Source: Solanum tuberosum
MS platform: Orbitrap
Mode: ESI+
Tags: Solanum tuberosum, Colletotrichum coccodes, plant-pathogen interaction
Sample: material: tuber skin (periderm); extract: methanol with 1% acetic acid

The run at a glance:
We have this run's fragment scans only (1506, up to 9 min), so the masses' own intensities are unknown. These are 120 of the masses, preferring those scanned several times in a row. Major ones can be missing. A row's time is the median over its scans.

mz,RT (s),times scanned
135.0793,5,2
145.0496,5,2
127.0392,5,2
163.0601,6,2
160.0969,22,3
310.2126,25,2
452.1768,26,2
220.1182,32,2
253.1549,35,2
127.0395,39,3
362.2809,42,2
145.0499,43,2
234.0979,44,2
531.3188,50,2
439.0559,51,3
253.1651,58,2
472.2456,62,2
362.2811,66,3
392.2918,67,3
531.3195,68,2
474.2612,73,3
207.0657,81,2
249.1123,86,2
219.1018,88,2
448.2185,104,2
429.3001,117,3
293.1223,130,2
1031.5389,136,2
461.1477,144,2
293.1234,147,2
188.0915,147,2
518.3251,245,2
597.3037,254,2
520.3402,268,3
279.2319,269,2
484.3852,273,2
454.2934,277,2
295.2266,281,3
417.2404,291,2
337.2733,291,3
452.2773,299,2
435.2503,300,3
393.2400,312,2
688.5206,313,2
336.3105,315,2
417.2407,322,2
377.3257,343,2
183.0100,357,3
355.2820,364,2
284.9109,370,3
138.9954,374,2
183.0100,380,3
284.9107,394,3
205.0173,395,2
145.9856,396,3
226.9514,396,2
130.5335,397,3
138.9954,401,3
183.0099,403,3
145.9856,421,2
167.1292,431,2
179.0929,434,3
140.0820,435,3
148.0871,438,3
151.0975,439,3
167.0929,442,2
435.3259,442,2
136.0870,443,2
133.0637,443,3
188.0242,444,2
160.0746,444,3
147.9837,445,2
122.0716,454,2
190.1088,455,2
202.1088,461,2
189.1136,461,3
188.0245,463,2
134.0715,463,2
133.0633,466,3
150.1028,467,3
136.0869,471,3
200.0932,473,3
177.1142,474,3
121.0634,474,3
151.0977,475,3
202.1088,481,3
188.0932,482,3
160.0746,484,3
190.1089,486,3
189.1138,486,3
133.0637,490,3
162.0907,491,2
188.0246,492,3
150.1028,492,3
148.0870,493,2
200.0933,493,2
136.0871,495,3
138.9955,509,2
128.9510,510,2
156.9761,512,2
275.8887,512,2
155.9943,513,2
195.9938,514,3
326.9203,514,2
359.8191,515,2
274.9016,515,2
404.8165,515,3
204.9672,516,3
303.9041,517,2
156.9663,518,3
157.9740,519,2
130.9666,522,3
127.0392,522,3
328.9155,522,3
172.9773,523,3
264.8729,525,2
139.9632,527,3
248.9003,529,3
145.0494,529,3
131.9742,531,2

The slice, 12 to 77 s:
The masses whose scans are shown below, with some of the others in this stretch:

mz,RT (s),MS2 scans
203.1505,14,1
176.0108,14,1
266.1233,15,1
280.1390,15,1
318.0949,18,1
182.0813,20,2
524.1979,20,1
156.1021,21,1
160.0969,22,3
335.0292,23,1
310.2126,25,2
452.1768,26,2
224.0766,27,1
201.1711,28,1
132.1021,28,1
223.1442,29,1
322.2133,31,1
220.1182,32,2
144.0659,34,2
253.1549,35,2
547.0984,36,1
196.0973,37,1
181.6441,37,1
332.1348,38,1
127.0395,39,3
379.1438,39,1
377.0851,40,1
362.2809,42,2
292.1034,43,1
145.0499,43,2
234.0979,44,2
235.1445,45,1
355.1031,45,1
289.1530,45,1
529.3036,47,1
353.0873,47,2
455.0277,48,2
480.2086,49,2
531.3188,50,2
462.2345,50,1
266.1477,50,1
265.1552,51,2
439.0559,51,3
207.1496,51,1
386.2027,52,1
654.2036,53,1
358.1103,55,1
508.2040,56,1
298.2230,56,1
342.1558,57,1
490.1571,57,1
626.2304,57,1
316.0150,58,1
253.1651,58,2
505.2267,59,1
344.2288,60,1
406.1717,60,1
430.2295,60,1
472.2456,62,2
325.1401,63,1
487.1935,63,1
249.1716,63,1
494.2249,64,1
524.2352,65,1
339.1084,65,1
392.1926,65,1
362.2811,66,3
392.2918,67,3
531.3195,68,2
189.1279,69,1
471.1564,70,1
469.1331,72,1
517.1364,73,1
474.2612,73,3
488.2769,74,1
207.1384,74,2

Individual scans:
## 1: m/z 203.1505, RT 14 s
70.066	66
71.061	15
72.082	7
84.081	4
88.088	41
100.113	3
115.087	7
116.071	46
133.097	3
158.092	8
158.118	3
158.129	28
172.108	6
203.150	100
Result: [M+H]+ of C8H18N4O2; best candidate, uncertain: Symmetric dimethylarginine, CN=C(NC)NCCCC(N)C(=O)O. Class: Carboxylic acids and derivatives.
Peak formulas, by exact mass: 203.150 precursor; 172.108 C7H14N3O2+ (CH5N lost); 158.129 C7H16N3O+ (CH3NO lost); 158.092 C6H12N3O2+ (C2H7N lost); 133.097 C5H13N2O2+ (C3H6N2 lost); 116.071 C5H10NO2+ (C3H9N3 lost); 115.087 C5H11N2O+ (C3H8N2O lost); 100.113 C6H14N+; 88.088 C3H10N3+; 84.081 C5H10N+; 72.082 C4H10N+; 71.061 C3H7N2+; 70.066 C4H8N+
Structure candidates for C8H18N4O2 [M+H]+, most likely first: Symmetric dimethylarginine, CN=C(NC)NCCCC(N)C(=O)O 0.53; N,N-dimethylarginine, [H]N=C(NCCCC(N)C(=O)O)N(C)C 0.12; something else 0.35

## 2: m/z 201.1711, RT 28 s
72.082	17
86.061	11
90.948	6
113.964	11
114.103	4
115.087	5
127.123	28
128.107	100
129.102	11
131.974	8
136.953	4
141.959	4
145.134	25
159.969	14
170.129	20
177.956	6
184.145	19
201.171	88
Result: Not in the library, but it fragments like C3:0 Agmatine (CCC(=O)NCCCCN=C(N)N) offset by +14.0157 = +CH2. Ion C9H21N4O+, neutral C9H20N4O. The scaffold is a hypothesis.
Peak formulas, by exact mass: 201.171 precursor; 184.145 C9H18N3O+ (NH3 lost); 170.129 C8H16N3O+ (CH5N lost); 145.134 C7H17N2O+ (C2H4N2 lost); 129.102 C6H13N2O+ (C3H8N2 lost); 128.107 C7H14NO+ (C2H7N3 lost); 127.123 C7H15N2+ (C2H6N2O lost); 115.087 C5H11N2O+ (C4H10N2 lost); 114.103 C5H12N3+ (C4H9NO lost); 86.061 C4H8NO+; 72.082 C4H10N+

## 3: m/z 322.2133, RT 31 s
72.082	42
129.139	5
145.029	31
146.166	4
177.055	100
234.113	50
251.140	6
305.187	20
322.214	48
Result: C17H28N3O3+; most likely C17H27N3O3 as [M+H]+. No structure assigned.
Peak formulas, by exact mass: 322.214 precursor; 305.187 C17H25N2O3+ (NH3 lost); 251.140 C13H19N2O3+ (C4H9N lost); 234.113 C13H16NO3+ (C4H12N2 lost); 177.055 C10H9O3+; 146.166 C7H20N3+; 145.029 C9H5O2+; 129.139 C7H17N2+; 72.082 C4H10N+
Structure candidates for C17H27N3O3 [M+H]+, most likely first: COc1cc(C=CC(=O)NCCCNCCCCN)ccc1O (in silico) 0.18; COc1cc(C=CC(=O)NCCCCNCCCN)ccc1O 0.16; something else 0.66

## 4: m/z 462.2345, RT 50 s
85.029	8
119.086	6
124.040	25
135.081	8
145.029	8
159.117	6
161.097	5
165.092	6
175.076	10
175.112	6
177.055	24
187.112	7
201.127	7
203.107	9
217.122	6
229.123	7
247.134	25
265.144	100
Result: Composition C21H36NO10+; not identified further. Class: Prenol lipids.
Peak formulas, by exact mass: 265.144 C15H21O4+; 247.134 C15H19O3+; 229.123 C15H17O2+; 217.122 C14H17O2+; 203.107 C13H15O2+; 201.127 C14H17O+; 187.112 C13H15O+; 177.055 C10H9O3+; 175.112 C12H15O+; 175.076 C11H11O2+; 165.092 C10H13O2+; 161.097 C11H13O+; 159.117 C12H15+; 145.029 C9H5O2+; 135.081 C9H11O+; 119.086 C9H11+; 85.029 C4H5O2+

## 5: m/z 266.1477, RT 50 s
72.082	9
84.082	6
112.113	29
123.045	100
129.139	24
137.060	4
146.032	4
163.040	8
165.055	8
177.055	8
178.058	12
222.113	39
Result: Composition C15H21O4+; not identified further. What was isolated is the M+1 isotope of that ion.

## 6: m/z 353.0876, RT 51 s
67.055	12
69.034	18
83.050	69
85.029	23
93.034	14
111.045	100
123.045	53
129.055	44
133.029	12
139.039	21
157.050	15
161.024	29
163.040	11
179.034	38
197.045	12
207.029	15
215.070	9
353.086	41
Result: C16H17O9+; most likely C16H16O9 as [M+H]+. No structure assigned.
Peak formulas, by exact mass: 353.086 precursor; 215.070 C13H11O3+; 207.029 C10H7O5+; 197.045 C9H9O5+; 179.034 C9H7O4+; 163.040 C9H7O3+; 161.024 C9H5O3+; 157.050 C7H9O4+; 139.039 C7H7O3+; 133.029 C8H5O2+; 129.055 C6H9O3+; 123.045 C7H7O2+; 111.045 C6H7O2+; 93.034 C6H5O+; 85.029 C4H5O2+; 83.050 C5H7O+; 69.034 C4H5O+; 67.055 C5H7+
Structure candidates for C16H16O9 [M+H]+, most likely first: Chlorogenoquinone (Not validated), O=C(C=CC1=CC(=O)C(=O)C=C1)OC1CC(O)(C(=O)O)CC(O)C1O 0.30; something else 0.70

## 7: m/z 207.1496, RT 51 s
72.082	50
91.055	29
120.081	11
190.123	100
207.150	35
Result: C12H19N2O+; most likely C12H18N2O as [M+H]+. No structure assigned.
Peak formulas, by exact mass: 207.150 precursor; 190.123 C12H16NO+ (NH3 lost); 120.081 C8H10N+ (C4H9NO lost); 91.055 C7H7+; 72.082 C4H10N+
Structure candidates for C12H18N2O [M+H]+, most likely first: N-(4-aminobutyl)-2-phenylacetamide, NCCCCNC(=O)Cc1ccccc1 (in silico) 0.22; something else 0.78

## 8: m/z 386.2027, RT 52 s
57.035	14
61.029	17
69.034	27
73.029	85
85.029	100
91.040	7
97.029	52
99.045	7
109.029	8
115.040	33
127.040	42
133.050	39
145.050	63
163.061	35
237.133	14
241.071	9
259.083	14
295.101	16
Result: C15H32NO10+; most likely C15H28O10 as [M+NH4]+. No structure assigned.
Peak formulas, by exact mass: 237.133 C10H21O6+; 163.061 C6H11O5+; 145.050 C6H9O4+; 133.050 C5H9O4+; 127.040 C6H7O3+; 115.040 C5H7O3+; 109.029 C6H5O2+; 99.045 C5H7O2+; 97.029 C5H5O2+; 91.040 C3H7O3+; 85.029 C4H5O2+; 73.029 C3H5O2+; 69.034 C4H5O+; 61.029 C2H5O2+; 57.035 C3H5O+
Structure candidates for C15H28O10 [M+NH4]+, most likely first: CCCCOC1OC(COC2OCC(O)C(O)C2O)C(O)C(O)C1O (in silico) 0.07; CCC(C)OC1OC(COC2OCC(O)C(O)C2O)C(O)C(O)C1O (in silico) 0.05; CC(C)COC1OC(COC2OCC(O)C(O)C2O)C(O)C(O)C1O (in silico) 0.04; something else 0.84

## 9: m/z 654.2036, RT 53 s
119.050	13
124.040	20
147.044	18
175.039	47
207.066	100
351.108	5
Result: Tentative composition C29H36NO16+.
Peak formulas, by exact mass: 351.108 C17H19O8+; 207.066 C11H11O4+; 175.039 C10H7O3+; 147.044 C9H7O2+; 124.040 C6H6NO2+; 119.050 C8H7O+

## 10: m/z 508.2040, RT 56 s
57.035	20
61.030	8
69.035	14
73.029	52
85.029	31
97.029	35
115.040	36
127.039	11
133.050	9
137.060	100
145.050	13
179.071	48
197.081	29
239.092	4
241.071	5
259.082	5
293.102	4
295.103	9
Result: C21H34NO13+; most likely C21H30O13 as [M+NH4]+. No structure assigned.
Peak formulas, by exact mass: 295.103 C11H19O9+; 259.082 C11H15O7+; 241.071 C11H13O6+; 239.092 C12H15O5+; 197.081 C10H13O4+; 179.071 C10H11O3+; 145.050 C6H9O4+; 137.060 C8H9O2+; 133.050 C5H9O4+; 127.039 C6H7O3+; 115.040 C5H7O3+; 97.029 C5H5O2+; 85.029 C4H5O2+; 73.029 C3H5O2+; 69.035 C4H5O+; 57.035 C3H5O+
Structure candidates for C21H30O13 [M+NH4]+, most likely first: COc1cc(CCC(=O)O)ccc1OC1OC(COC2OCC(O)C(O)C2O)C(O)C(O)C1O (in silico) 0.10; something else 0.90

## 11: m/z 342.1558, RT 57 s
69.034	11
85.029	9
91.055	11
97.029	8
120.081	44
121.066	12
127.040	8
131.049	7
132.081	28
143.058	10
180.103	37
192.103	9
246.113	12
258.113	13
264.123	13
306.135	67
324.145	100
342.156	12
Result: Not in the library, but it fragments like a known compound (O=CC(NC(Cc1ccccc1)C(=O)O)C(O)C(O)C(O)CO) offset by +14.0157 = +CH2. Ion C16H24NO7+, neutral C16H23NO7. The link is tentative.
Peak formulas, by exact mass: 342.156 precursor; 324.145 C16H22NO6+ (H2O lost); 306.135 C16H20NO5+ (2 H2O lost); 264.123 C14H18NO4+ (C2H6O3 lost); 258.113 C15H16NO3+; 246.113 C14H16NO3+; 192.103 C11H14NO2+; 180.103 C10H14NO2+; 132.081 C9H10N+; 131.049 C9H7O+; 127.040 C6H7O3+; 121.066 C8H9O+; 120.081 C8H10N+; 97.029 C5H5O2+; 91.055 C7H7+; 85.029 C4H5O2+

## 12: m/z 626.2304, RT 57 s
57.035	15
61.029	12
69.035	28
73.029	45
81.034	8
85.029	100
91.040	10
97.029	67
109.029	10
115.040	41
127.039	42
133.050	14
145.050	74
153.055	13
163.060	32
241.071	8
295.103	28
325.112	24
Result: Composition C25H40NO17+; not identified further.
Peak formulas, by exact mass: 325.112 C22H15NO2+•; 295.103 C11H19O9+; 241.071 C11H13O6+; 163.060 C6H11O5+; 153.055 C8H9O3+; 145.050 C6H9O4+; 133.050 C5H9O4+; 127.039 C6H7O3+; 115.040 C5H7O3+; 109.029 C6H5O2+; 97.029 C5H5O2+; 91.040 C3H7O3+; 85.029 C4H5O2+; 81.034 C5H5O+; 73.029 C3H5O2+; 69.035 C4H5O+; 61.029 C2H5O2+; 57.035 C3H5O+

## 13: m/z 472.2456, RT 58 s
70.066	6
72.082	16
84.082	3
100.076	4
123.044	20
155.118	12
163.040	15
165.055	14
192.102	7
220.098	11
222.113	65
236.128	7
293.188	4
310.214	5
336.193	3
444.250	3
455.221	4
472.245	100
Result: C25H34N3O6+; most likely C25H33N3O6 as [M+H]+. No structure assigned.
Peak formulas, by exact mass: 472.245 precursor; 455.221 C25H31N2O6+ (NH3 lost); 444.250 C24H34N3O5+ (CO lost); 336.193 C17H26N3O4+; 310.214 C16H28N3O3+; 293.188 C16H25N2O3+; 236.128 C13H18NO3+; 222.113 C12H16NO3+; 220.098 C12H14NO3+; 192.102 C11H14NO2+; 165.055 C9H9O3+; 163.040 C9H7O3+; 155.118 C8H15N2O+; 123.044 C7H7O2+; 100.076 C5H10NO+; 84.082 C5H10N+; 72.082 C4H10N+; 70.066 C4H8N+
Structure candidates for C25H33N3O6 [M+H]+, most likely first: O=C(C=Cc1ccc(O)c(O)c1)NCCCNCCCCNC(=O)CCc1ccc(O)c(O)c1 0.49; NCCCNCCCCN(C(=O)C=Cc1ccc(O)c(O)c1)C(=O)CCc1ccc(O)c(O)c1 0.05; O=C1CCc2cc(O)c(O)cc2C(c2ccc(O)c(O)c2)CC(=O)NCCCCNCCCN1 0.04; something else 0.42

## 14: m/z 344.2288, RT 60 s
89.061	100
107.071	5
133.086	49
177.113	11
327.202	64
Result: Best structure, with high confidence: heptaethylene glycol, OCCOCCOCCOCCOCCOCCOCCO (C14H30O8, [M+NH4]+).
Peak formulas, by exact mass: 327.202 C14H31O8+ (NH3 lost); 177.113 C8H17O4+ (*CCOCCOCCOCCO); 133.086 C6H13O3+ (*CCOCCOCCO); 107.071 C4H11O3+ (*OCCOCCO); 89.061 C4H9O2+ (*CCOCCO)
Structure candidates for C14H30O8 [M+NH4]+, most likely first: heptaethylene glycol, OCCOCCOCCOCCOCCOCCOCCO 0.95; something else 0.05

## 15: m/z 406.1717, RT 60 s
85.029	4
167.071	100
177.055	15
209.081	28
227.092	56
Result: C17H28NO10+; most likely C17H24O10 as [M+NH4]+. No structure assigned.
Peak formulas, by exact mass: 227.092 C11H15O5+; 209.081 C11H13O4+; 177.055 C10H9O3+; 167.071 C9H11O3+; 85.029 C4H5O2+
Structure candidates for C17H24O10 [M+NH4]+, most likely first: COc1cc(CCC(=O)O)cc(OC)c1OC1OC(CO)C(O)C(O)C1O (in silico) 0.16; COc1cc(CCC(=O)OC2OC(CO)C(O)C(O)C2O)cc(OC)c1O (in silico) 0.03; something else 0.81

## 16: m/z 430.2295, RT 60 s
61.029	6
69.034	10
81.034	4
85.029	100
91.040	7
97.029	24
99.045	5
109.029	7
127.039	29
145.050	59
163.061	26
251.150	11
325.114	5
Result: C17H36NO11+; most likely C17H32O11 as [M+NH4]+. No structure assigned. Class: Fatty Acyls.
Peak formulas, by exact mass: 251.150 C11H23O6+; 163.061 C6H11O5+; 145.050 C6H9O4+; 127.039 C6H7O3+; 109.029 C6H5O2+; 99.045 C5H7O2+; 97.029 C5H5O2+; 91.040 C3H7O3+; 85.029 C4H5O2+; 81.034 C5H5O+; 69.034 C4H5O+; 61.029 C2H5O2+
Structure candidates for C17H32O11 [M+NH4]+, most likely first: CCCCCOC1OC(CO)C(OC2OC(CO)C(O)C(O)C2O)C(O)C1O 0.06; CCCC(C)OC1OC(COC2OC(CO)C(O)C(O)C2O)C(O)C(O)C1O 0.04; Isopentyl gentiobioside, CC(C)CCOC1OC(COC2OC(CO)C(O)C(O)C2O)C(O)C(O)C1O 0.03; something else 0.87

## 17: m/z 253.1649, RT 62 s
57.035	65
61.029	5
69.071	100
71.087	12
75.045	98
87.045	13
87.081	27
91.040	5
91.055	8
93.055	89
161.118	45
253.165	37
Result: C11H25O6+; most likely C11H24O6 as [M+H]+. No structure assigned.
Peak formulas, by exact mass: 253.165 precursor; 161.118 C8H17O3+ (C3H8O3 lost); 93.055 C3H9O3+; 91.055 C7H7+; 91.040 C3H7O3+; 87.081 C5H11O+; 87.045 C4H7O2+; 75.045 C3H7O2+; 71.087 C5H11+; 69.071 C5H9+; 61.029 C2H5O2+; 57.035 C3H5O+
Structure candidates for C11H24O6 [M+H]+, most likely first: CC(C)(COCC(O)CO)COCC(O)CO 0.18; 3-[5-(2,3-dihydroxypropoxy)pentoxy]propane-1,2-diol, OCC(O)COCCCCCOCC(O)CO 0.13; 3-[2-(2,3-dihydroxypropoxymethyl)butoxy]propane-1,2-diol, CCC(COCC(O)CO)COCC(O)CO 0.07; something else 0.62

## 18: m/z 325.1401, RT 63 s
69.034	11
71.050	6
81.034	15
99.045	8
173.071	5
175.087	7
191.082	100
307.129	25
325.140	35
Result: Composition C15H21N2O6+; not identified further.
Peak formulas, by exact mass: 325.140 precursor; 307.129 C15H19N2O5+ (H2O lost); 191.082 C10H11N2O2+; 175.087 C10H11N2O+; 173.071 C10H9N2O+; 99.045 C5H7O2+; 81.034 C5H5O+; 71.050 C4H7O+; 69.034 C4H5O+

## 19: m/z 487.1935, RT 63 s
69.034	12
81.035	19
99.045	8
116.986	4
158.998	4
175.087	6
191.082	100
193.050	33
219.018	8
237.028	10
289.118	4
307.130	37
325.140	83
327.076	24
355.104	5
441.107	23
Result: Composition C21H31N2O11+; not identified further.
Peak formulas, by exact mass: 355.104 C16H19O9+; 325.140 C15H21N2O6+; 307.130 C15H19N2O5+; 289.118 C15H17N2O4+; 237.028 C10H7NO6+•; 193.050 C10H9O4+; 191.082 C10H11N2O2+; 175.087 C10H11N2O+; 99.045 C5H7O2+; 81.035 C5H5O+; 69.034 C4H5O+

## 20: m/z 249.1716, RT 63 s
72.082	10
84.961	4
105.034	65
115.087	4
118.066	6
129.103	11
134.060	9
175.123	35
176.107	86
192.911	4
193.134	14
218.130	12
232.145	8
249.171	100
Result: C13H21N4O+; most likely C13H20N4O as [M+H]+. No structure assigned.
Peak formulas, by exact mass: 249.171 precursor; 232.145 C13H18N3O+ (NH3 lost); 218.130 C12H16N3O+ (CH5N lost); 193.134 C11H17N2O+ (C2H4N2 lost); 176.107 C11H14NO+ (C2H7N3 lost); 175.123 C11H15N2+ (C2H6N2O lost); 134.060 C8H8NO+; 129.103 C6H13N2O+; 118.066 C8H8N+; 115.087 C5H11N2O+; 105.034 C7H5O+; 72.082 C4H10N+

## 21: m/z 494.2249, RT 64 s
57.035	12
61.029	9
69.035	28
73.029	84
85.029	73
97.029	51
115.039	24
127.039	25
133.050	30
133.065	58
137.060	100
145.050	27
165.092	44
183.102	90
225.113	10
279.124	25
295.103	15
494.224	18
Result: C21H36NO12+; most likely C21H32O12 as [M+NH4]+. No structure assigned.
Peak formulas, by exact mass: 494.224 precursor; 295.103 C11H19O9+; 225.113 C12H17O4+; 183.102 C10H15O3+; 165.092 C10H13O2+; 145.050 C6H9O4+; 137.060 C8H9O2+; 133.065 C9H9O+; 133.050 C5H9O4+; 127.039 C6H7O3+; 115.039 C5H7O3+; 97.029 C5H5O2+; 85.029 C4H5O2+; 73.029 C3H5O2+; 69.035 C4H5O+; 61.029 C2H5O2+; 57.035 C3H5O+
Structure candidates for C21H32O12 [M+NH4]+, most likely first: COc1cc(CCCO)ccc1OC1OC(COC2OCC(O)C(O)C2O)C(O)C(O)C1O (in silico) 0.17; something else 0.83

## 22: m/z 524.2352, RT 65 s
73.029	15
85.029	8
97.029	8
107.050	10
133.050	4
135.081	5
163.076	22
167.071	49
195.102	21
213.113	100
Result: C22H38NO13+; most likely C22H34O13 as [M+NH4]+. No structure assigned. Class: Organooxygen compounds.
Peak formulas, by exact mass: 213.113 C11H17O4+; 195.102 C11H15O3+; 167.071 C9H11O3+; 163.076 C10H11O2+; 135.081 C9H11O+; 133.050 C5H9O4+; 107.050 C7H7O+; 97.029 C5H5O2+; 85.029 C4H5O2+; 73.029 C3H5O2+
Structure candidates for C22H34O13 [M+NH4]+, most likely first: COc1cc(CCCO)cc(OC)c1OC1OC(COC2OCC(O)C(O)C2O)C(O)C(O)C1O (in silico) 0.14; something else 0.86

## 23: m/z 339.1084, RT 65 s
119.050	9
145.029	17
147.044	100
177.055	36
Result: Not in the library, but it fragments like 3-[4-[(2S,3R,4S,5S,6R)-3,4,5-trihydroxy-6-(hydroxymethyl)oxan-2-yl]oxyphenyl]prop-2-enoic acid (O=C(O)C=Cc1ccc(OC2OC(CO)C(O)C(O)C2O)cc1) offset by +12.0000 = +C. Likely C16H18O8, observed as [M+H]+. The formula is firmer than the structure.
Peak formulas, by exact mass: 177.055 C10H9O3+; 147.044 C9H7O2+; 119.050 C8H7O+

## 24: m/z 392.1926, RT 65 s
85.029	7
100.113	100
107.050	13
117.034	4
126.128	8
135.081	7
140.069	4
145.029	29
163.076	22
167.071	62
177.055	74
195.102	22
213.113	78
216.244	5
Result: Composition C17H30NO9+; not identified further.
Peak formulas, by exact mass: 213.113 C11H17O4+; 195.102 C11H15O3+; 177.055 C10H9O3+; 167.071 C9H11O3+; 163.076 C10H11O2+; 145.029 C9H5O2+; 135.081 C9H11O+; 117.034 C8H5O+; 107.050 C7H7O+; 85.029 C4H5O2+

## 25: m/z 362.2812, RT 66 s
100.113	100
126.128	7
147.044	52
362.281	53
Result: C21H36N3O2+; most likely C21H35N3O2 as [M+H]+. No structure assigned.
Peak formulas, by exact mass: 362.281 precursor; 147.044 C9H7O2+; 126.128 C8H16N+; 100.113 C6H14N+
Structure candidates for C21H35N3O2 [M+H]+, most likely first: CN(C)CCCCN(CCCCN(C)C)C(=O)C=Cc1ccc(O)cc1 (in silico) 0.23; something else 0.77

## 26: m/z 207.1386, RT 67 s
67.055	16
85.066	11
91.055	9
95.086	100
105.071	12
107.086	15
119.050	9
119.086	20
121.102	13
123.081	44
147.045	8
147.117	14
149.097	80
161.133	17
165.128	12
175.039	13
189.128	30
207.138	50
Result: Composition C13H19O2+; not identified further.
Peak formulas, by exact mass: 207.138 precursor; 189.128 C13H17O+ (H2O lost); 165.128 C11H17O+ (C2H2O lost); 161.133 C12H17+ (CH2O2 lost); 149.097 C10H13O+ (C3H6O lost); 147.117 C11H15+ (C2H4O2 lost); 123.081 C8H11O+ (C5H8O lost); 121.102 C9H13+ (C4H6O2 lost); 119.086 C9H11+ (C4H8O2 lost); 119.050 C8H7O+ (C5H12O lost); 107.086 C8H11+; 105.071 C8H9+; 95.086 C7H11+; 91.055 C7H7+; 85.066 C5H9O+; 67.055 C5H7+

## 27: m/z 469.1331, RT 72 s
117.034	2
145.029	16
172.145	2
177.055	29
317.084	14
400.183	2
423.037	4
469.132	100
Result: C19H26NaO12+; most likely C19H26O12 as [M+Na]+. No structure assigned. Class: Organooxygen compounds.
Peak formulas, by exact mass: 469.132 precursor; 317.084 C11H18NaO9+; 177.055 C10H9O3+; 145.029 C9H5O2+; 117.034 C8H5O+
Structure candidates for C19H26O12 [M+Na]+, most likely first: COC(=O)c1ccc(OC2OC(CO)C(O)C(O)C2OC2OCC(O)(CO)C2O)cc1 0.06; Gaultherin, COC(=O)c1ccccc1OC1OC(COC2OCC(O)C(O)C2O)C(O)C(O)C1O 0.05; something else 0.89

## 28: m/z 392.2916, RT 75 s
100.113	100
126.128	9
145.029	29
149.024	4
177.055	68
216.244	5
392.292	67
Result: C22H38N3O3+; most likely C22H37N3O3 as [M+H]+. No structure assigned.
Peak formulas, by exact mass: 392.292 precursor; 216.244 C12H30N3+; 177.055 C10H9O3+; 149.024 C8H5O3+; 145.029 C9H5O2+; 126.128 C8H16N+; 100.113 C6H14N+
Structure candidates for C22H37N3O3 [M+H]+, most likely first: COc1cc(C=CC(=O)N(CCCCN(C)C)CCCCN(C)C)ccc1O (in silico) 0.21; something else 0.79

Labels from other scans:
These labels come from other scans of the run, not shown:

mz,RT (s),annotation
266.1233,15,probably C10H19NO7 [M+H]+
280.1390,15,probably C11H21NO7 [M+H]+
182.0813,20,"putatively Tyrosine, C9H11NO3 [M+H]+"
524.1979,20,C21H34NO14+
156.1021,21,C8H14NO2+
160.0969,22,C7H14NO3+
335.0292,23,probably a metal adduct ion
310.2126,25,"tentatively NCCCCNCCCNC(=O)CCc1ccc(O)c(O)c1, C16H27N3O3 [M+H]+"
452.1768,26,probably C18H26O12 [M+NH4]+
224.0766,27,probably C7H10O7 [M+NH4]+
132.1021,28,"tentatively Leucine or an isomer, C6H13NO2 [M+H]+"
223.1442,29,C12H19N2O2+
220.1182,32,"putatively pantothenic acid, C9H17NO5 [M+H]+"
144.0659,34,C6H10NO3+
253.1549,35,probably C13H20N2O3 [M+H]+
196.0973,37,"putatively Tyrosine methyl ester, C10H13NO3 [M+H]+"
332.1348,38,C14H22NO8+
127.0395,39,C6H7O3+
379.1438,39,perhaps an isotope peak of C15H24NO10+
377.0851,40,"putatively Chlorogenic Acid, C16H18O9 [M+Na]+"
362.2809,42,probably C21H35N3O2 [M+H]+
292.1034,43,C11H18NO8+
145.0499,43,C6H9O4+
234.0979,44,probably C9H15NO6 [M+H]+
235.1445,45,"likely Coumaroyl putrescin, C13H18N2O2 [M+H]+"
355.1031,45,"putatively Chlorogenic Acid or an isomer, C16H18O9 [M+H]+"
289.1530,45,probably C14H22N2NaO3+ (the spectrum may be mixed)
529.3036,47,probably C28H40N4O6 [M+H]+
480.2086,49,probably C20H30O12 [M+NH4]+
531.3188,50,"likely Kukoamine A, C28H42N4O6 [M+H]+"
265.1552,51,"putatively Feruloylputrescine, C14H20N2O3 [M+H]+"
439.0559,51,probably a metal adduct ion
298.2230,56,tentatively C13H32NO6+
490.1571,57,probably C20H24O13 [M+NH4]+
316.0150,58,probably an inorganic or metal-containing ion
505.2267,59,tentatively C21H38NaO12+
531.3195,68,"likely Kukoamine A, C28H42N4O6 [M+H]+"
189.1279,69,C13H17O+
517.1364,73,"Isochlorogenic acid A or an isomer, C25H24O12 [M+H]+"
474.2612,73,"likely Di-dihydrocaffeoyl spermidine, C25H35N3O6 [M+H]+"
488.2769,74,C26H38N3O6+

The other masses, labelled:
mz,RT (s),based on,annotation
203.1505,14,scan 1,"tentatively Symmetric dimethylarginine, C8H18N4O2 [M+H]+"
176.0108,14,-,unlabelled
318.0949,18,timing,probably [M+K]+ of the molecule that gives 280.1390 (C11H21NO7)
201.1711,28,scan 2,C9H21N4O+
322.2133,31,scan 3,probably C17H27N3O3 [M+H]+
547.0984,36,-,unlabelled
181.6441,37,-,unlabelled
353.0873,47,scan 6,probably C16H16O9 [M+H]+
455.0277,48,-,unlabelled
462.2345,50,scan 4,C21H36NO10+
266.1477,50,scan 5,perhaps an isotope peak of C15H21O4+
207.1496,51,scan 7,probably C12H18N2O [M+H]+
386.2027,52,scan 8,probably C15H28O10 [M+NH4]+
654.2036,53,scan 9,tentatively C29H36NO16+
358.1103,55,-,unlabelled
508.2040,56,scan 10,probably C21H30O13 [M+NH4]+
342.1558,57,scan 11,C16H24NO7+
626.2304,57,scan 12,C25H40NO17+
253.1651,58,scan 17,probably C11H24O6 [M+H]+
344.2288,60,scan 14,"heptaethylene glycol, C14H30O8 [M+NH4]+, usually a lab contaminant"
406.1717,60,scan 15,probably C17H24O10 [M+NH4]+
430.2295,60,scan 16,probably C17H32O11 [M+NH4]+
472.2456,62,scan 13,probably C25H33N3O6 [M+H]+
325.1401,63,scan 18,C15H21N2O6+
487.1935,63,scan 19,C21H31N2O11+
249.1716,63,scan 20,probably C13H20N4O [M+H]+
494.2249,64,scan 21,probably C21H32O12 [M+NH4]+
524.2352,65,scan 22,probably C22H34O13 [M+NH4]+
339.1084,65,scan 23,probably C16H18O8 [M+H]+
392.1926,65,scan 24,C17H30NO9+
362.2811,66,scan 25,probably C21H35N3O2 [M+H]+
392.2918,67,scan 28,probably C22H37N3O3 [M+H]+
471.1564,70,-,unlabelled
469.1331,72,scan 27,probably C19H26O12 [M+Na]+
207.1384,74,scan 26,C13H19O2+

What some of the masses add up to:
- At 15 s, 2 masses probably come from one molecule, C11H21NO7: 280.1390 [M+H]+ and 318.0949 [M+K]+.